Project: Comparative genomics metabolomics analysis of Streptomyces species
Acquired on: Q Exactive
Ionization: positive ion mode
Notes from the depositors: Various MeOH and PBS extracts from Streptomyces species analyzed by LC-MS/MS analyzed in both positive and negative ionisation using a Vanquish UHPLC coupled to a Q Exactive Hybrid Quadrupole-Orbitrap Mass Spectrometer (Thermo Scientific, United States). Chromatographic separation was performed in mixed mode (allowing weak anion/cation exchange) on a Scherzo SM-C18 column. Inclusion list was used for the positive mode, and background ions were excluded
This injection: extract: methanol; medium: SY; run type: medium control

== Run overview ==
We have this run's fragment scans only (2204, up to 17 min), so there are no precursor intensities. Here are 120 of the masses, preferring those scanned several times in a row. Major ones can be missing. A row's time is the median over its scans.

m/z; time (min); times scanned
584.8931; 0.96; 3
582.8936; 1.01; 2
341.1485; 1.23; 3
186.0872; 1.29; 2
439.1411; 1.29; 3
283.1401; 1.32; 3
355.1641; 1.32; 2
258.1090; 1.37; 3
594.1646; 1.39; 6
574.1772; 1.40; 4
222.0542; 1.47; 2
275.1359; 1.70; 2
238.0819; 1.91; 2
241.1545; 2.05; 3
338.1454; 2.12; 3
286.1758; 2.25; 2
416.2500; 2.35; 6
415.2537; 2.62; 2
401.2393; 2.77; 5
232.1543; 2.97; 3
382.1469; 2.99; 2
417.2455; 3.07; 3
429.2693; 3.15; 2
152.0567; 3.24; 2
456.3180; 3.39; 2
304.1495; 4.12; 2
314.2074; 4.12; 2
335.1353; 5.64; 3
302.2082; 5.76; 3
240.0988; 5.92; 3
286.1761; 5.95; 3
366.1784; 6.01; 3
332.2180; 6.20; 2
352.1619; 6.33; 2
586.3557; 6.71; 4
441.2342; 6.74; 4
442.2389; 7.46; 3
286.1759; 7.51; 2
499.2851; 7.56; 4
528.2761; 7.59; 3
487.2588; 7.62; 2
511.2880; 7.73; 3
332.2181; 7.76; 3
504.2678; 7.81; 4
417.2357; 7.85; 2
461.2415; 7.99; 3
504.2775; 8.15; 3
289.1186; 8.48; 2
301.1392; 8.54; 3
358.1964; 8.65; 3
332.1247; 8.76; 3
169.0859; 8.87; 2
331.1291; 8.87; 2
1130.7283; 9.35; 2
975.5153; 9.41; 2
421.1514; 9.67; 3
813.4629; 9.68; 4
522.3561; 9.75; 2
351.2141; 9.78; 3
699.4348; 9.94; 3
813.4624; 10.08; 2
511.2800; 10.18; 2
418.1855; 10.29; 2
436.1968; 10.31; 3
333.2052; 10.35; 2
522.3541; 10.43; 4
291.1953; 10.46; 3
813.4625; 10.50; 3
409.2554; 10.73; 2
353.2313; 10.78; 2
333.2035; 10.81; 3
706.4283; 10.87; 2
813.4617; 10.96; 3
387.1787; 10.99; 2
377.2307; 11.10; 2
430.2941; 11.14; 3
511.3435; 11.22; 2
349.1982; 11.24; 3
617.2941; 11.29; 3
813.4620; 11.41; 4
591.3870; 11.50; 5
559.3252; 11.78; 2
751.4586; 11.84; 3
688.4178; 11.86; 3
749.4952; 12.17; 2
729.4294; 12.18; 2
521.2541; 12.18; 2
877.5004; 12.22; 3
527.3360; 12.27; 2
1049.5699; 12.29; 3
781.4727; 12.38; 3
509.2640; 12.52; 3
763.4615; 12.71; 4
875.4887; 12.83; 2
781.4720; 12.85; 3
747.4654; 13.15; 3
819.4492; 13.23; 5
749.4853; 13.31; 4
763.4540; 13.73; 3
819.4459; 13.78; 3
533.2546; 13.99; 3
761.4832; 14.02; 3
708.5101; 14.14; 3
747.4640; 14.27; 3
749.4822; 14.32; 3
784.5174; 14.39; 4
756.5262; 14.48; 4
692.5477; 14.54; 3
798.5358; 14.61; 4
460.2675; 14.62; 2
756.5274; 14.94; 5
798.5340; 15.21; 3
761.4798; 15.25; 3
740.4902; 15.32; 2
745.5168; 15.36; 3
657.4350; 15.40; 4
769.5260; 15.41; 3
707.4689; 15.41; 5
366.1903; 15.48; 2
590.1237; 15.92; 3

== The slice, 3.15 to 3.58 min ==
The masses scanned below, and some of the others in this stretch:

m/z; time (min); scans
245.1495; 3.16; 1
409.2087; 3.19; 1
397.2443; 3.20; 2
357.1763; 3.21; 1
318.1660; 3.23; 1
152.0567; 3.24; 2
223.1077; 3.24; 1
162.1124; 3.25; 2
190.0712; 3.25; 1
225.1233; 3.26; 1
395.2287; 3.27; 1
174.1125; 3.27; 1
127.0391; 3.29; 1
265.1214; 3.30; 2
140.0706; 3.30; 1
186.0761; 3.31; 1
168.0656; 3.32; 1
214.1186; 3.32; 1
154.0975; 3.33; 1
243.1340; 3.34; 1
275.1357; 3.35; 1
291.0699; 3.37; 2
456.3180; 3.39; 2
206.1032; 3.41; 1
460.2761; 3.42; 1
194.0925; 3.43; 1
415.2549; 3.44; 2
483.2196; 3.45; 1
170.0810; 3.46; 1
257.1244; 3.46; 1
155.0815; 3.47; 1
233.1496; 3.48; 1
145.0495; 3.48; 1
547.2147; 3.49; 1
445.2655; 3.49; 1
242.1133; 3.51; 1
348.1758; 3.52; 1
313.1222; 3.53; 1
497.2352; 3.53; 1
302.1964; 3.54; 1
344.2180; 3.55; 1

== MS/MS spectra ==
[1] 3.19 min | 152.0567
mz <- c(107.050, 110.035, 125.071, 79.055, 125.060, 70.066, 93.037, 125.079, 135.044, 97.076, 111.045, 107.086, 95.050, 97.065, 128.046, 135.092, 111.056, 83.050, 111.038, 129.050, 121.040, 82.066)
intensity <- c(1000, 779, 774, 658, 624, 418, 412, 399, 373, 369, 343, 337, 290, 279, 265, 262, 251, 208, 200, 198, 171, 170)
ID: Tentative composition C5H6N5O+. Much of the strong signal is not assigned to this ion.

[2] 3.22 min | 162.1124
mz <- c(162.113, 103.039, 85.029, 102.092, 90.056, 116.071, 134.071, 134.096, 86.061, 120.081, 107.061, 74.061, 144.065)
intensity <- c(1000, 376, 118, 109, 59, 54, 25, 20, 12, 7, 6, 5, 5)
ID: Composition C7H16NO3+; not identified further. (p = 1.00). Class: Organonitrogen compounds.
Peak assignments:
- m/z 162.113 C7H16NO3+ (precursor)
- m/z 116.071 C5H10NO2+ (loss of C2H6O)
- m/z 103.039 C4H7O3+ (loss of C3H9N)
- m/z 102.092 C5H12NO+ (loss of C2H4O2)
- m/z 90.056 C3H8NO2+ (loss of C4H8O)
- m/z 85.029 C4H5O2+

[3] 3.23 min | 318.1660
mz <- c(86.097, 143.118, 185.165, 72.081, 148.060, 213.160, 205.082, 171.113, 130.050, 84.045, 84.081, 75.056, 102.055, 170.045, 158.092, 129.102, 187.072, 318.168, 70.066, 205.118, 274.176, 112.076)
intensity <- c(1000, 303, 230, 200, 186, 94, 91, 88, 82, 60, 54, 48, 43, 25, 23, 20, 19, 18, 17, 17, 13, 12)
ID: Tentatively Leu-Gly-Glu, CC(C)CC(N)C(=O)NCC(=O)NC(CCC(=O)O)C(=O)O or a related isomer (C13H23N3O6, [M+H]+). (p = 0.51). Class: Polypeptides.
Peak assignments:
- m/z 318.168 C13H24N3O6+ (precursor)
- m/z 213.160 C11H21N2O2+
- m/z 205.082 C7H13N2O5+
- m/z 185.165 C10H21N2O+
- m/z 171.113 C8H15N2O2+
- m/z 148.060 C5H10NO4+
- m/z 143.118 C7H15N2O+
- m/z 130.050 C5H8NO3+
- m/z 102.055 C4H8NO2+
- m/z 86.097 C5H12N+
- m/z 84.081 C5H10N+
- m/z 84.045 C4H6NO+
- m/z 75.056 C2H7N2O+
- m/z 72.081 C4H10N+

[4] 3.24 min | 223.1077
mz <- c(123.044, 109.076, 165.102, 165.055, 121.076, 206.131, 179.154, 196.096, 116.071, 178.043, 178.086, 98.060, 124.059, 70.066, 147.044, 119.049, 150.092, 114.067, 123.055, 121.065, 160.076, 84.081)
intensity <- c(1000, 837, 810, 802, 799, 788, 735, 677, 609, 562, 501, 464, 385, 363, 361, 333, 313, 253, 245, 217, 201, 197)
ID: C11H15N2O3+; most likely C11H14N2O3 as [M+H]+. No structure assigned. (p = 0.82).
Peak assignments:
- m/z 165.102 C9H13N2O+ (loss of C2H2O2)
- m/z 165.055 C9H9O3+ (loss of C2H6N2)
- m/z 160.076 C10H10NO+ (loss of CH5NO2)
- m/z 150.092 C9H12NO+ (loss of C2H3NO2)
- m/z 147.044 C9H7O2+ (loss of C2H8N2O)
- m/z 123.055 C6H7N2O+
- m/z 123.044 C7H7O2+
- m/z 121.076 C7H9N2+
- m/z 121.065 C8H9O+
- m/z 119.049 C8H7O+
- m/z 116.071 C5H10NO2+
- m/z 109.076 C6H9N2+
- m/z 98.060 C5H8NO+
- m/z 84.081 C5H10N+
- m/z 70.066 C4H8N+

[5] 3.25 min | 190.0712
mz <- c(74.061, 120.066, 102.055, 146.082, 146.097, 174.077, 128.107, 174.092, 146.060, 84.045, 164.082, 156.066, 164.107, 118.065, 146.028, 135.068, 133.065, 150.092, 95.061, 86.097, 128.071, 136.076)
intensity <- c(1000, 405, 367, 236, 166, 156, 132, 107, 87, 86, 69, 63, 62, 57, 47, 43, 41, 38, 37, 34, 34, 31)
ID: Composition C7H12NO5+; not identified further. (p = 1.00). Class: Carboxylic acids and derivatives.
Peak assignments:
- m/z 146.082 C6H12NO3+ (loss of CO2)
- m/z 120.066 C4H10NO3+ (loss of C3H2O2)
- m/z 102.055 C4H8NO2+ (loss of C3H4O3)
- m/z 84.045 C4H6NO+
- m/z 74.061 C3H8NO+

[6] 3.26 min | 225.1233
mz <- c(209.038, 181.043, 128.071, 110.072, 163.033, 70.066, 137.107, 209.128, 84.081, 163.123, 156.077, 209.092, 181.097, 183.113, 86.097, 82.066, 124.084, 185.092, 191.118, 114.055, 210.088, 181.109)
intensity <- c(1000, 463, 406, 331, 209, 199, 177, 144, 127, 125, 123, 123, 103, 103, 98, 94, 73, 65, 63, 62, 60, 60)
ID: Tentative composition C11H17N2O3+. This spectrum alone may not be enough to confirm it.

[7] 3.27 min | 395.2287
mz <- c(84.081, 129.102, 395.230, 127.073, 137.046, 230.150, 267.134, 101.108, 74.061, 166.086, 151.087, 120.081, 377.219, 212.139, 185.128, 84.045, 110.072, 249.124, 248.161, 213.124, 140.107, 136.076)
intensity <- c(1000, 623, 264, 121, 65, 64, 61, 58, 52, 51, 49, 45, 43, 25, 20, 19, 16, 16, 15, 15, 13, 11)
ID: Tentatively Lys-Thr-Phe, CC(O)C(NC(=O)C(N)CCCCN)C(=O)NC(Cc1ccccc1)C(=O)O or a related isomer (C19H30N4O5, [M+H]+). (p = 0.53). Class: Polypeptides.
Chance of each structure for C19H30N4O5 [M+H]+:
- 0.43 Lys-Thr-Phe, CC(O)C(NC(=O)C(N)CCCCN)C(=O)NC(Cc1ccccc1)C(=O)O
- 0.57 not listed
Peak assignments:
- m/z 395.230 C19H31N4O5+ (precursor)
- m/z 377.219 C19H29N4O4+ (loss of H2O)
- m/z 267.134 C13H19N2O4+
- m/z 230.150 C10H20N3O3+
- m/z 166.086 C9H12NO2+
- m/z 151.087 C8H11N2O+
- m/z 137.046 C5H5N4O+
- m/z 129.102 C6H13N2O+
- m/z 120.081 C8H10N+
- m/z 101.108 C5H13N2+
- m/z 84.081 C5H10N+
- m/z 74.061 C3H8NO+

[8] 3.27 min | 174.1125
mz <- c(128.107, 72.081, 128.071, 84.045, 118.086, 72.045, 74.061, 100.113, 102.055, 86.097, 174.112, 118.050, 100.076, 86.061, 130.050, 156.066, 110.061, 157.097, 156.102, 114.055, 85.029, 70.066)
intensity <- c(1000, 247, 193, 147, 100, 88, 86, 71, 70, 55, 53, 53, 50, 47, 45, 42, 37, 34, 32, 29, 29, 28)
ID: Composition C8H16NO3+; not identified further. (p = 1.00).
Chance of each structure for C8H15NO3 [M+H]+:
- 0.13 3-methyl-2-(2-oxopropylamino)butanoic acid, CC(=O)CNC(C(=O)O)C(C)C
- 0.05 N-acetyl-l-leucine, CC(=O)NC(CC(C)C)C(=O)O
- 0.82 not listed
Peak assignments:
- m/z 174.112 C8H16NO3+ (precursor)
- m/z 130.050 C5H8NO3+ (loss of C3H8)
- m/z 128.107 C7H14NO+ (loss of CH2O2)
- m/z 128.071 C6H10NO2+ (loss of C2H6O)
- m/z 118.086 C5H12NO2+ (loss of C3H4O)
- m/z 118.050 C4H8NO3+ (loss of C4H8)
- m/z 102.055 C4H8NO2+ (loss of C4H8O)
- m/z 100.113 C6H14N+ (loss of C2H2O3)
- m/z 100.076 C5H10NO+ (loss of C3H6O2)
- m/z 86.097 C5H12N+ (loss of C3H4O3)
- m/z 86.061 C4H8NO+ (loss of C4H8O2)
- m/z 84.045 C4H6NO+ (loss of C4H10O2)
- m/z 74.061 C3H8NO+
- m/z 72.081 C4H10N+
- m/z 72.045 C3H6NO+

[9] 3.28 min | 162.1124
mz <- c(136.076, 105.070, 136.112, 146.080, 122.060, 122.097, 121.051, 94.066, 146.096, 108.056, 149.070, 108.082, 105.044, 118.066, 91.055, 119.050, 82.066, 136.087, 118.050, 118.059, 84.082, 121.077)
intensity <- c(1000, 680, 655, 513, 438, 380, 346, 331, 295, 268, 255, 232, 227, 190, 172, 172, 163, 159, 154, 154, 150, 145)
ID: Tentative composition C7H16NO3+. Much of the strong signal is not assigned to this ion.

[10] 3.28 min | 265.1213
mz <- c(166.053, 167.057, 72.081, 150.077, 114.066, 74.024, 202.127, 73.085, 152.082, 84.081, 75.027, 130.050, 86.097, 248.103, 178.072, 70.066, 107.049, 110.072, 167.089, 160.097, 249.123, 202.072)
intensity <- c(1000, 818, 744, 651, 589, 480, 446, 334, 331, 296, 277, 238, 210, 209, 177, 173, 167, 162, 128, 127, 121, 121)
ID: Tentatively CC(C)C(N)C(=O)NC(CC[S+](C)[O-])C(=O)O or a related isomer (C10H20N2O4S, [M+H]+). (p = 0.59). Class: Carboxylic acids and derivatives. This scan alone may not settle the call.
Peak assignments:
- m/z 166.053 C5H12NO3S+ (loss of C5H9NO)
- m/z 160.097 C7H14NO3+
- m/z 130.050 C5H8NO3+
- m/z 107.049 C7H7O+
- m/z 86.097 C5H12N+
- m/z 84.081 C5H10N+
- m/z 75.027 C3H7S+
- m/z 74.024 C2H4NO2+
- m/z 72.081 C4H10N+
- m/z 70.066 C4H8N+

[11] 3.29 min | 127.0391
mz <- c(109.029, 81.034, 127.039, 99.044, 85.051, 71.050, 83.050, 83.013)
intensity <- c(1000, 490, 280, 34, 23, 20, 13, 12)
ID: Composition C6H7O3+; not identified further. (p = 1.00).
Peak assignments:
- m/z 127.039 C6H7O3+ (precursor)
- m/z 109.029 C6H5O2+ (loss of H2O)
- m/z 81.034 C5H5O+ (loss of CH2O2)

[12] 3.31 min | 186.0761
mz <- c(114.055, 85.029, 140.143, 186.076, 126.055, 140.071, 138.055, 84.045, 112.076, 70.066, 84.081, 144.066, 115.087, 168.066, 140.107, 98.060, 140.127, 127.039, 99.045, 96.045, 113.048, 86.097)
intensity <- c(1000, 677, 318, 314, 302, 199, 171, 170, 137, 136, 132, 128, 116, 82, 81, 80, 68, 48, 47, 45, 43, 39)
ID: Composition C8H12NO4+; not identified further. (p = 0.99).
Peak assignments:
- m/z 186.076 C8H12NO4+ (precursor)
- m/z 168.066 C8H10NO3+ (loss of H2O)
- m/z 144.066 C6H10NO3+ (loss of C2H2O)
- m/z 140.071 C7H10NO2+ (loss of CH2O2)
- m/z 138.055 C7H8NO2+ (loss of CH4O2)
- m/z 127.039 C6H7O3+ (loss of C2H5NO)
- m/z 126.055 C6H8NO2+ (loss of C2H4O2)
- m/z 114.055 C5H8NO2+ (loss of C3H4O2)
- m/z 112.076 C6H10NO+ (loss of C2H2O3)
- m/z 99.045 C5H7O2+ (loss of C3H5NO2)
- m/z 98.060 C5H8NO+ (loss of C3H4O3)
- m/z 96.045 C5H6NO+ (loss of C3H6O3)
- m/z 85.029 C4H5O2+
- m/z 84.081 C5H10N+
- m/z 84.045 C4H6NO+
- m/z 70.066 C4H8N+

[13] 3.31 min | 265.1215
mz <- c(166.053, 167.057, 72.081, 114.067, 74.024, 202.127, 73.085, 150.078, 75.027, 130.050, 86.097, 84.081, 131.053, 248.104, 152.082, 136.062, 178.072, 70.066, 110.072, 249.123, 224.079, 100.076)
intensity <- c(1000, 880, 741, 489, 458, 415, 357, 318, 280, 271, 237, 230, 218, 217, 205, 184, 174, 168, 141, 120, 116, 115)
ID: Tentatively CC(C)C(N)C(=O)NC(CC[S+](C)[O-])C(=O)O or a related isomer (C10H20N2O4S, [M+H]+). (p = 0.59). Class: Carboxylic acids and derivatives. This scan alone may not settle the call.
Peak assignments:
- m/z 166.053 C5H12NO3S+ (loss of C5H9NO)
- m/z 136.062 C7H8N2O+•
- m/z 131.053 C6H11OS+
- m/z 130.050 C5H8NO3+
- m/z 100.076 C5H10NO+
- m/z 86.097 C5H12N+
- m/z 84.081 C5H10N+
- m/z 75.027 C3H7S+
- m/z 74.024 C2H4NO2+
- m/z 72.081 C4H10N+
- m/z 70.066 C4H8N+

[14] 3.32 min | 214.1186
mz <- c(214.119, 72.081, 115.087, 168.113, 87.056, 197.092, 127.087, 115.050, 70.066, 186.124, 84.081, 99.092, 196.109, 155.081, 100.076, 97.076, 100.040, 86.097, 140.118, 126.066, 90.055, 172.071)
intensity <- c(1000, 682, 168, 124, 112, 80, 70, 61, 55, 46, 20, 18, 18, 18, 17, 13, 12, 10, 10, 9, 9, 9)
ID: Composition C9H16N3O3+; not identified further. (p = 0.99).
Peak assignments:
- m/z 214.119 C9H16N3O3+ (precursor)
- m/z 197.092 C9H13N2O3+ (loss of NH3)
- m/z 186.124 C8H16N3O2+ (loss of CO)
- m/z 168.113 C8H14N3O+ (loss of CH2O2)
- m/z 127.087 C6H11N2O+ (loss of C3H5NO2)
- m/z 115.087 C5H11N2O+ (loss of C4H5NO2)
- m/z 115.050 C4H7N2O2+ (loss of C5H9NO)
- m/z 87.056 C3H7N2O+
- m/z 72.081 C4H10N+
- m/z 70.066 C4H8N+

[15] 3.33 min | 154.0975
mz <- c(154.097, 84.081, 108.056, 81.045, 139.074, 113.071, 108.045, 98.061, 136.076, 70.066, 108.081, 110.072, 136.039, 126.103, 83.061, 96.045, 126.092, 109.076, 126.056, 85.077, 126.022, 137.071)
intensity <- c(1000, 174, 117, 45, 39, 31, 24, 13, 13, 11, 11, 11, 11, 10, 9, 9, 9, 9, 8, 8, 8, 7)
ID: Composition C7H12N3O+; not identified further. (p = 0.99).
Peak assignments:
- m/z 154.097 C7H12N3O+ (precursor)
- m/z 139.074 C6H9N3O+•
- m/z 137.071 C7H9N2O+ (loss of NH3)
- m/z 126.103 C6H12N3+ (loss of CO)
- m/z 113.071 C5H9N2O+ (loss of C2H3N)
- m/z 110.072 C5H8N3+ (loss of C2H4O)
- m/z 109.076 C6H9N2+ (loss of CH3NO)
- m/z 108.056 C5H6N3+ (loss of C2H6O)
- m/z 108.045 C6H6NO+ (loss of CH6N2)
- m/z 98.061 C5H8NO+ (loss of C2H4N2)
- m/z 96.045 C5H6NO+ (loss of C2H6N2)
- m/z 85.077 C4H9N2+ (loss of C3H3NO)
- m/z 84.081 C5H10N+ (loss of C2H2N2O)
- m/z 83.061 C4H7N2+ (loss of C3H5NO)
- m/z 81.045 C4H5N2+ (loss of C3H7NO)
- m/z 70.066 C4H8N+ (loss of C3H4N2O)

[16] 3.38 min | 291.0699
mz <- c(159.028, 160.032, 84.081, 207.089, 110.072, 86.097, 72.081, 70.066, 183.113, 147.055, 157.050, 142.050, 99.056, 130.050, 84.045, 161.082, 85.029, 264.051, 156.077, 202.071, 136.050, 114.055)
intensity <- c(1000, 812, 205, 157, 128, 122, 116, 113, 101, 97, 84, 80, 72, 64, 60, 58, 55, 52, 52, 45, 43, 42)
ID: Tentative composition C10H12N4NaO5+. (p = 0.86).
Chance of each structure for C10H12N4O5 [M+Na]+:
- 0.26 Inosine, O=c1nc[nH]c2c1ncn2C1OC(CO)C(O)C1O
- 0.03 O=c1ncn(C2OC(CO)C(O)C2O)c2nc[nH]c12
- 0.71 not listed
Peak assignments:
- m/z 207.089 C9H11N4O2+ (loss of CHNaO3)
- m/z 202.071 C8H12NO5+ (loss of C2N3Na)
- m/z 161.082 C8H9N4+
- m/z 159.028 C5H4N4NaO+
- m/z 157.050 C7H9O4+
- m/z 156.077 C6H10N3O2+
- m/z 147.055 C8H7N2O+
- m/z 142.050 C6H8NO3+
- m/z 136.050 C6H6N3O+
- m/z 130.050 C5H8NO3+
- m/z 114.055 C5H8NO2+
- m/z 110.072 C5H8N3+
- m/z 99.056 C4H7N2O+
- m/z 85.029 C4H5O2+
- m/z 84.081 C5H10N+
- m/z 84.045 C4H6NO+
- m/z 72.081 C4H10N+
- m/z 70.066 C4H8N+

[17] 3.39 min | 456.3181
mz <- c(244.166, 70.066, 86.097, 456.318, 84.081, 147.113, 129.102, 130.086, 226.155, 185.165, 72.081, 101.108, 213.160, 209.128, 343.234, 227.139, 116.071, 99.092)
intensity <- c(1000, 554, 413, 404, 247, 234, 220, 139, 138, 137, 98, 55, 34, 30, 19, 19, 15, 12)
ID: Composition C22H42N5O5+; not identified further. (p = 1.00). Class: Polypeptides.
Peak assignments:
- m/z 456.318 C22H42N5O5+ (precursor)
- m/z 244.166 C11H22N3O3+
- m/z 226.155 C11H20N3O2+
- m/z 185.165 C10H21N2O+
- m/z 147.113 C6H15N2O2+
- m/z 130.086 C6H12NO2+
- m/z 129.102 C6H13N2O+
- m/z 101.108 C5H13N2+
- m/z 86.097 C5H12N+
- m/z 84.081 C5H10N+
- m/z 72.081 C4H10N+
- m/z 70.066 C4H8N+

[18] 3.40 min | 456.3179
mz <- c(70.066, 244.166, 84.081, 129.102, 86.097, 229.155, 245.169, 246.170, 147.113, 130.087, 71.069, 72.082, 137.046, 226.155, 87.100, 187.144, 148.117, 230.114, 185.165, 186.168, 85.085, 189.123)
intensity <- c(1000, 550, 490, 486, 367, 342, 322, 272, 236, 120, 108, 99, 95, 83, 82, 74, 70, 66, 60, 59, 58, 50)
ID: Composition C22H42N5O5+; not identified further. (p = 1.00). Class: Polypeptides.
Peak assignments:
- m/z 246.170 C12H24NO4+
- m/z 244.166 C11H22N3O3+
- m/z 230.114 C9H16N3O4+
- m/z 229.155 C11H21N2O3+
- m/z 226.155 C11H20N3O2+
- m/z 189.123 C8H17N2O3+
- m/z 187.144 C9H19N2O2+
- m/z 185.165 C10H21N2O+
- m/z 147.113 C6H15N2O2+
- m/z 137.046 C5H5N4O+
- m/z 130.087 C6H12NO2+
- m/z 129.102 C6H13N2O+
- m/z 86.097 C5H12N+
- m/z 84.081 C5H10N+
- m/z 72.082 C4H10N+
- m/z 70.066 C4H8N+

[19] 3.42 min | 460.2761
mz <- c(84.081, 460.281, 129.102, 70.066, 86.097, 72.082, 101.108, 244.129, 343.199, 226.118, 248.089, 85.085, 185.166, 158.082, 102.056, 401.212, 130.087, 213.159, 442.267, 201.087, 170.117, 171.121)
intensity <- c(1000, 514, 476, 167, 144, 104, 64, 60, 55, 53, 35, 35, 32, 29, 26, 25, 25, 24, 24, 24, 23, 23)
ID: Small ions: 129.102 C6H13N2O+, 101.108 C5H13N2+, 86.097 C5H12N+, 84.081 C5H10N+, 72.082 C4H10N+, 70.066 C4H8N+. Possible markers: 84.081 (lysine or pipecolate immonium), 70.066 (proline immonium). Ranked ion formulas (unconfirmed): C20H38N5O7+, score 0.44. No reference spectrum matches.

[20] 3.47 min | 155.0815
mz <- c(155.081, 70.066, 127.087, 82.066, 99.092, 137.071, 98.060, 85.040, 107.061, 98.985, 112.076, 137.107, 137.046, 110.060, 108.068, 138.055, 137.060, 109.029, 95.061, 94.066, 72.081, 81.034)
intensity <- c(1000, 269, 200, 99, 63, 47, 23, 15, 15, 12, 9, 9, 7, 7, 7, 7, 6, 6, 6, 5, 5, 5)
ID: Cyclo-prolylglycine, O=C1NCC(=O)N2CCCC12 or a close isomer (C7H10N2O2, [M+H]+). (p = 0.90). Class: Carboxylic acids and derivatives.
Peak assignments:
- m/z 155.081 C7H11N2O2+ (precursor)
- m/z 137.071 C7H9N2O+ (loss of H2O)
- m/z 127.087 C6H11N2O+ (loss of CO)
- m/z 107.061 C6H7N2+ (loss of CH4O2)
- m/z 99.092 C5H11N2+ (loss of C2O2)
- m/z 98.060 C5H8NO+ (loss of C2H3NO)
- m/z 85.040 C3H5N2O+ (loss of C4H6O)
- m/z 82.066 C5H8N+ (loss of C2H3NO2)
- m/z 70.066 C4H8N+ (loss of C3H3NO2)

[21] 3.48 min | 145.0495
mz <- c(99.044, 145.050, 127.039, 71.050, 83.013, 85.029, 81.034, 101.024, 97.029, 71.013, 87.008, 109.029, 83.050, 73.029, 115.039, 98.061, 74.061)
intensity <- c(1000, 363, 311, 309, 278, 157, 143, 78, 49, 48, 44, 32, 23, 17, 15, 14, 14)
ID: Composition C6H9O4+; not identified further. (p = 1.00).
Peak assignments:
- m/z 145.050 C6H9O4+ (precursor)
- m/z 127.039 C6H7O3+ (loss of H2O)
- m/z 101.024 C4H5O3+ (loss of C2H4O)
- m/z 99.044 C5H7O2+ (loss of CH2O2)
- m/z 97.029 C5H5O2+ (loss of CH4O2)
- m/z 87.008 C3H3O3+ (loss of C3H6O)
- m/z 85.029 C4H5O2+ (loss of C2H4O2)
- m/z 83.013 C4H3O2+ (loss of C2H6O2)
- m/z 81.034 C5H5O+ (loss of CH2O2 + H2O)
- m/z 71.050 C4H7O+ (loss of C2H2O3)
- m/z 71.013 C3H3O2+ (loss of C3H6O2)

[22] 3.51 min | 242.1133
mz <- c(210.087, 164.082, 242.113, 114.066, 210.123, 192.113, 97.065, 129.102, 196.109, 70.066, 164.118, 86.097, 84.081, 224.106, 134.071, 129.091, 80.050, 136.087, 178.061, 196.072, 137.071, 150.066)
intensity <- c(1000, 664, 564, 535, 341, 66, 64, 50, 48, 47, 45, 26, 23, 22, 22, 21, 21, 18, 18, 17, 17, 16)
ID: C10H16N3O4+; most likely C10H15N3O4 as [M+H]+. No structure assigned. (p = 0.94).
Peak assignments:
- m/z 242.113 C10H16N3O4+ (precursor)
- m/z 210.087 C9H12N3O3+ (loss of CH4O)
- m/z 164.118 C9H14N3+ (loss of CH2O4)
- m/z 164.082 C8H10N3O+ (loss of C2H6O3)
- m/z 129.102 C6H13N2O+
- m/z 114.066 C4H8N3O+
- m/z 97.065 C6H9O+
- m/z 70.066 C4H8N+

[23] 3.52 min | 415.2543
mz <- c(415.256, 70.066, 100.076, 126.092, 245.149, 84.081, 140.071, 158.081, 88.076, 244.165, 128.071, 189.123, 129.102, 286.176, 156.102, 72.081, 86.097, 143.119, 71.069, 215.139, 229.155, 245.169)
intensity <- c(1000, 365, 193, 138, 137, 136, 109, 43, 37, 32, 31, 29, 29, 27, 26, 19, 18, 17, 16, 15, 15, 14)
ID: Tentative composition C19H35N4O6+. (p = 0.78).
Peak assignments:
- m/z 415.256 C19H35N4O6+ (precursor)
- m/z 286.176 C13H24N3O4+
- m/z 244.165 C11H22N3O3+
- m/z 229.155 C11H21N2O3+
- m/z 215.139 C10H19N2O3+
- m/z 189.123 C8H17N2O3+
- m/z 158.081 C7H12NO3+
- m/z 156.102 C8H14NO2+
- m/z 143.119 C7H15N2O+
- m/z 140.071 C7H10NO2+
- m/z 129.102 C6H13N2O+
- m/z 128.071 C6H10NO2+
- m/z 126.092 C7H12NO+
- m/z 100.076 C5H10NO+
- m/z 88.076 C4H10NO+
- m/z 86.097 C5H12N+
- m/z 84.081 C5H10N+
- m/z 72.081 C4H10N+
- m/z 70.066 C4H8N+

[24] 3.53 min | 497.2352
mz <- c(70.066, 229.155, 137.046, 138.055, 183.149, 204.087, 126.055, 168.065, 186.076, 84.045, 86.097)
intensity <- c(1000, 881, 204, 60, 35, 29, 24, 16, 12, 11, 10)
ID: Small ions: 138.055 C7H8NO2+, 137.046 C5H5N4O+, 70.066 C4H8N+. Possible markers: 70.066 (proline immonium). Ranked ion formulas (unconfirmed): C21H33N6O8+, score 0.12. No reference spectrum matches.

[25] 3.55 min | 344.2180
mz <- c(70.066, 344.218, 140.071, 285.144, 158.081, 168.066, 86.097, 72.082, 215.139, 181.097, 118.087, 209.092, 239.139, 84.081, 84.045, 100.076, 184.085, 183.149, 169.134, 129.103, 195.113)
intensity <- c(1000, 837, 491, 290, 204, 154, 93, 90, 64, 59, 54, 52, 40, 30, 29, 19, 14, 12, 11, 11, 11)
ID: Tentative composition C16H30N3O5+. (p = 0.59).
Peak assignments:
- m/z 344.218 C16H30N3O5+ (precursor)
- m/z 285.144 C13H21N2O5+ (loss of C3H9N)
- m/z 239.139 C12H19N2O3+
- m/z 215.139 C10H19N2O3+
- m/z 181.097 C9H13N2O2+
- m/z 168.066 C8H10NO3+
- m/z 158.081 C7H12NO3+
- m/z 140.071 C7H10NO2+
- m/z 118.087 C5H12NO2+
- m/z 86.097 C5H12N+
- m/z 72.082 C4H10N+
- m/z 70.066 C4H8N+

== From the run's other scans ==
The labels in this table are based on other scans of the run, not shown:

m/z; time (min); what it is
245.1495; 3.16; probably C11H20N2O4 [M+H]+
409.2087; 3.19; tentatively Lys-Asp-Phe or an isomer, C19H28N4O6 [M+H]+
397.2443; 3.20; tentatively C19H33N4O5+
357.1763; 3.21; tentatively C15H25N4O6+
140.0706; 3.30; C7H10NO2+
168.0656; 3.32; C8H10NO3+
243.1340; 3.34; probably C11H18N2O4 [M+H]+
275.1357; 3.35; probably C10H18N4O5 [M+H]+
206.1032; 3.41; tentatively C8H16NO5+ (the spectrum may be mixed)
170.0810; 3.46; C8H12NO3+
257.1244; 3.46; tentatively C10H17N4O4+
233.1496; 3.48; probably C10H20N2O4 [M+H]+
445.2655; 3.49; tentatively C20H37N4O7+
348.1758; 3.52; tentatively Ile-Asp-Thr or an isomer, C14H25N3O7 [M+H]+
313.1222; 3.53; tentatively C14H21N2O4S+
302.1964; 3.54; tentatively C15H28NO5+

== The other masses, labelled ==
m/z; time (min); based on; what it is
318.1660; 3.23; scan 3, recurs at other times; tentatively Leu-Gly-Glu or an isomer, C13H23N3O6 [M+H]+ (perhaps background, or a peak's tail)
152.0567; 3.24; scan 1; tentatively C5H6N5O+ (the spectrum may be mixed)
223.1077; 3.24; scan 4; probably C11H14N2O3 [M+H]+
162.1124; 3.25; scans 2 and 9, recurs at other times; C7H16NO3+ (perhaps background, or a peak's tail)
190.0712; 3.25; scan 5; C7H12NO5+
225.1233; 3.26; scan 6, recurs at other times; tentatively C11H17N2O3+ (perhaps background, or a peak's tail)
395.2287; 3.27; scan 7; tentatively Lys-Thr-Phe or an isomer, C19H30N4O5 [M+H]+
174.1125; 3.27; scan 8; C8H16NO3+
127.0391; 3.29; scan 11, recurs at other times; C6H7O3+ (perhaps background, or a peak's tail)
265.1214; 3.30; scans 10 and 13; tentatively CC(C)C(N)C(=O)NC(CC[S+](C)[O-])C(=O)O or an isomer, C10H20N2O4S [M+H]+
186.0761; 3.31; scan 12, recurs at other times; C8H12NO4+ (perhaps background, or a peak's tail)
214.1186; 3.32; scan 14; C9H16N3O3+
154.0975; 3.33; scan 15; C7H12N3O+
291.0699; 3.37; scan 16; tentatively C10H12N4NaO5+
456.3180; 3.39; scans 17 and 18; C22H42N5O5+
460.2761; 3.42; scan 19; unassigned
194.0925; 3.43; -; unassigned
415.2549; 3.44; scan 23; tentatively C19H35N4O6+
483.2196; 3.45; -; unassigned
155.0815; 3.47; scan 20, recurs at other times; Cyclo-prolylglycine or an isomer, C7H10N2O2 [M+H]+ (perhaps background, or a peak's tail)
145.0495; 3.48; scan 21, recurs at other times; C6H9O4+ (perhaps background, or a peak's tail)
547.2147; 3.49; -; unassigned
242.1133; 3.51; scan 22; probably C10H15N3O4 [M+H]+
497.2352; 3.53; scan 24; unassigned
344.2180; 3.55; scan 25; tentatively C16H30N3O5+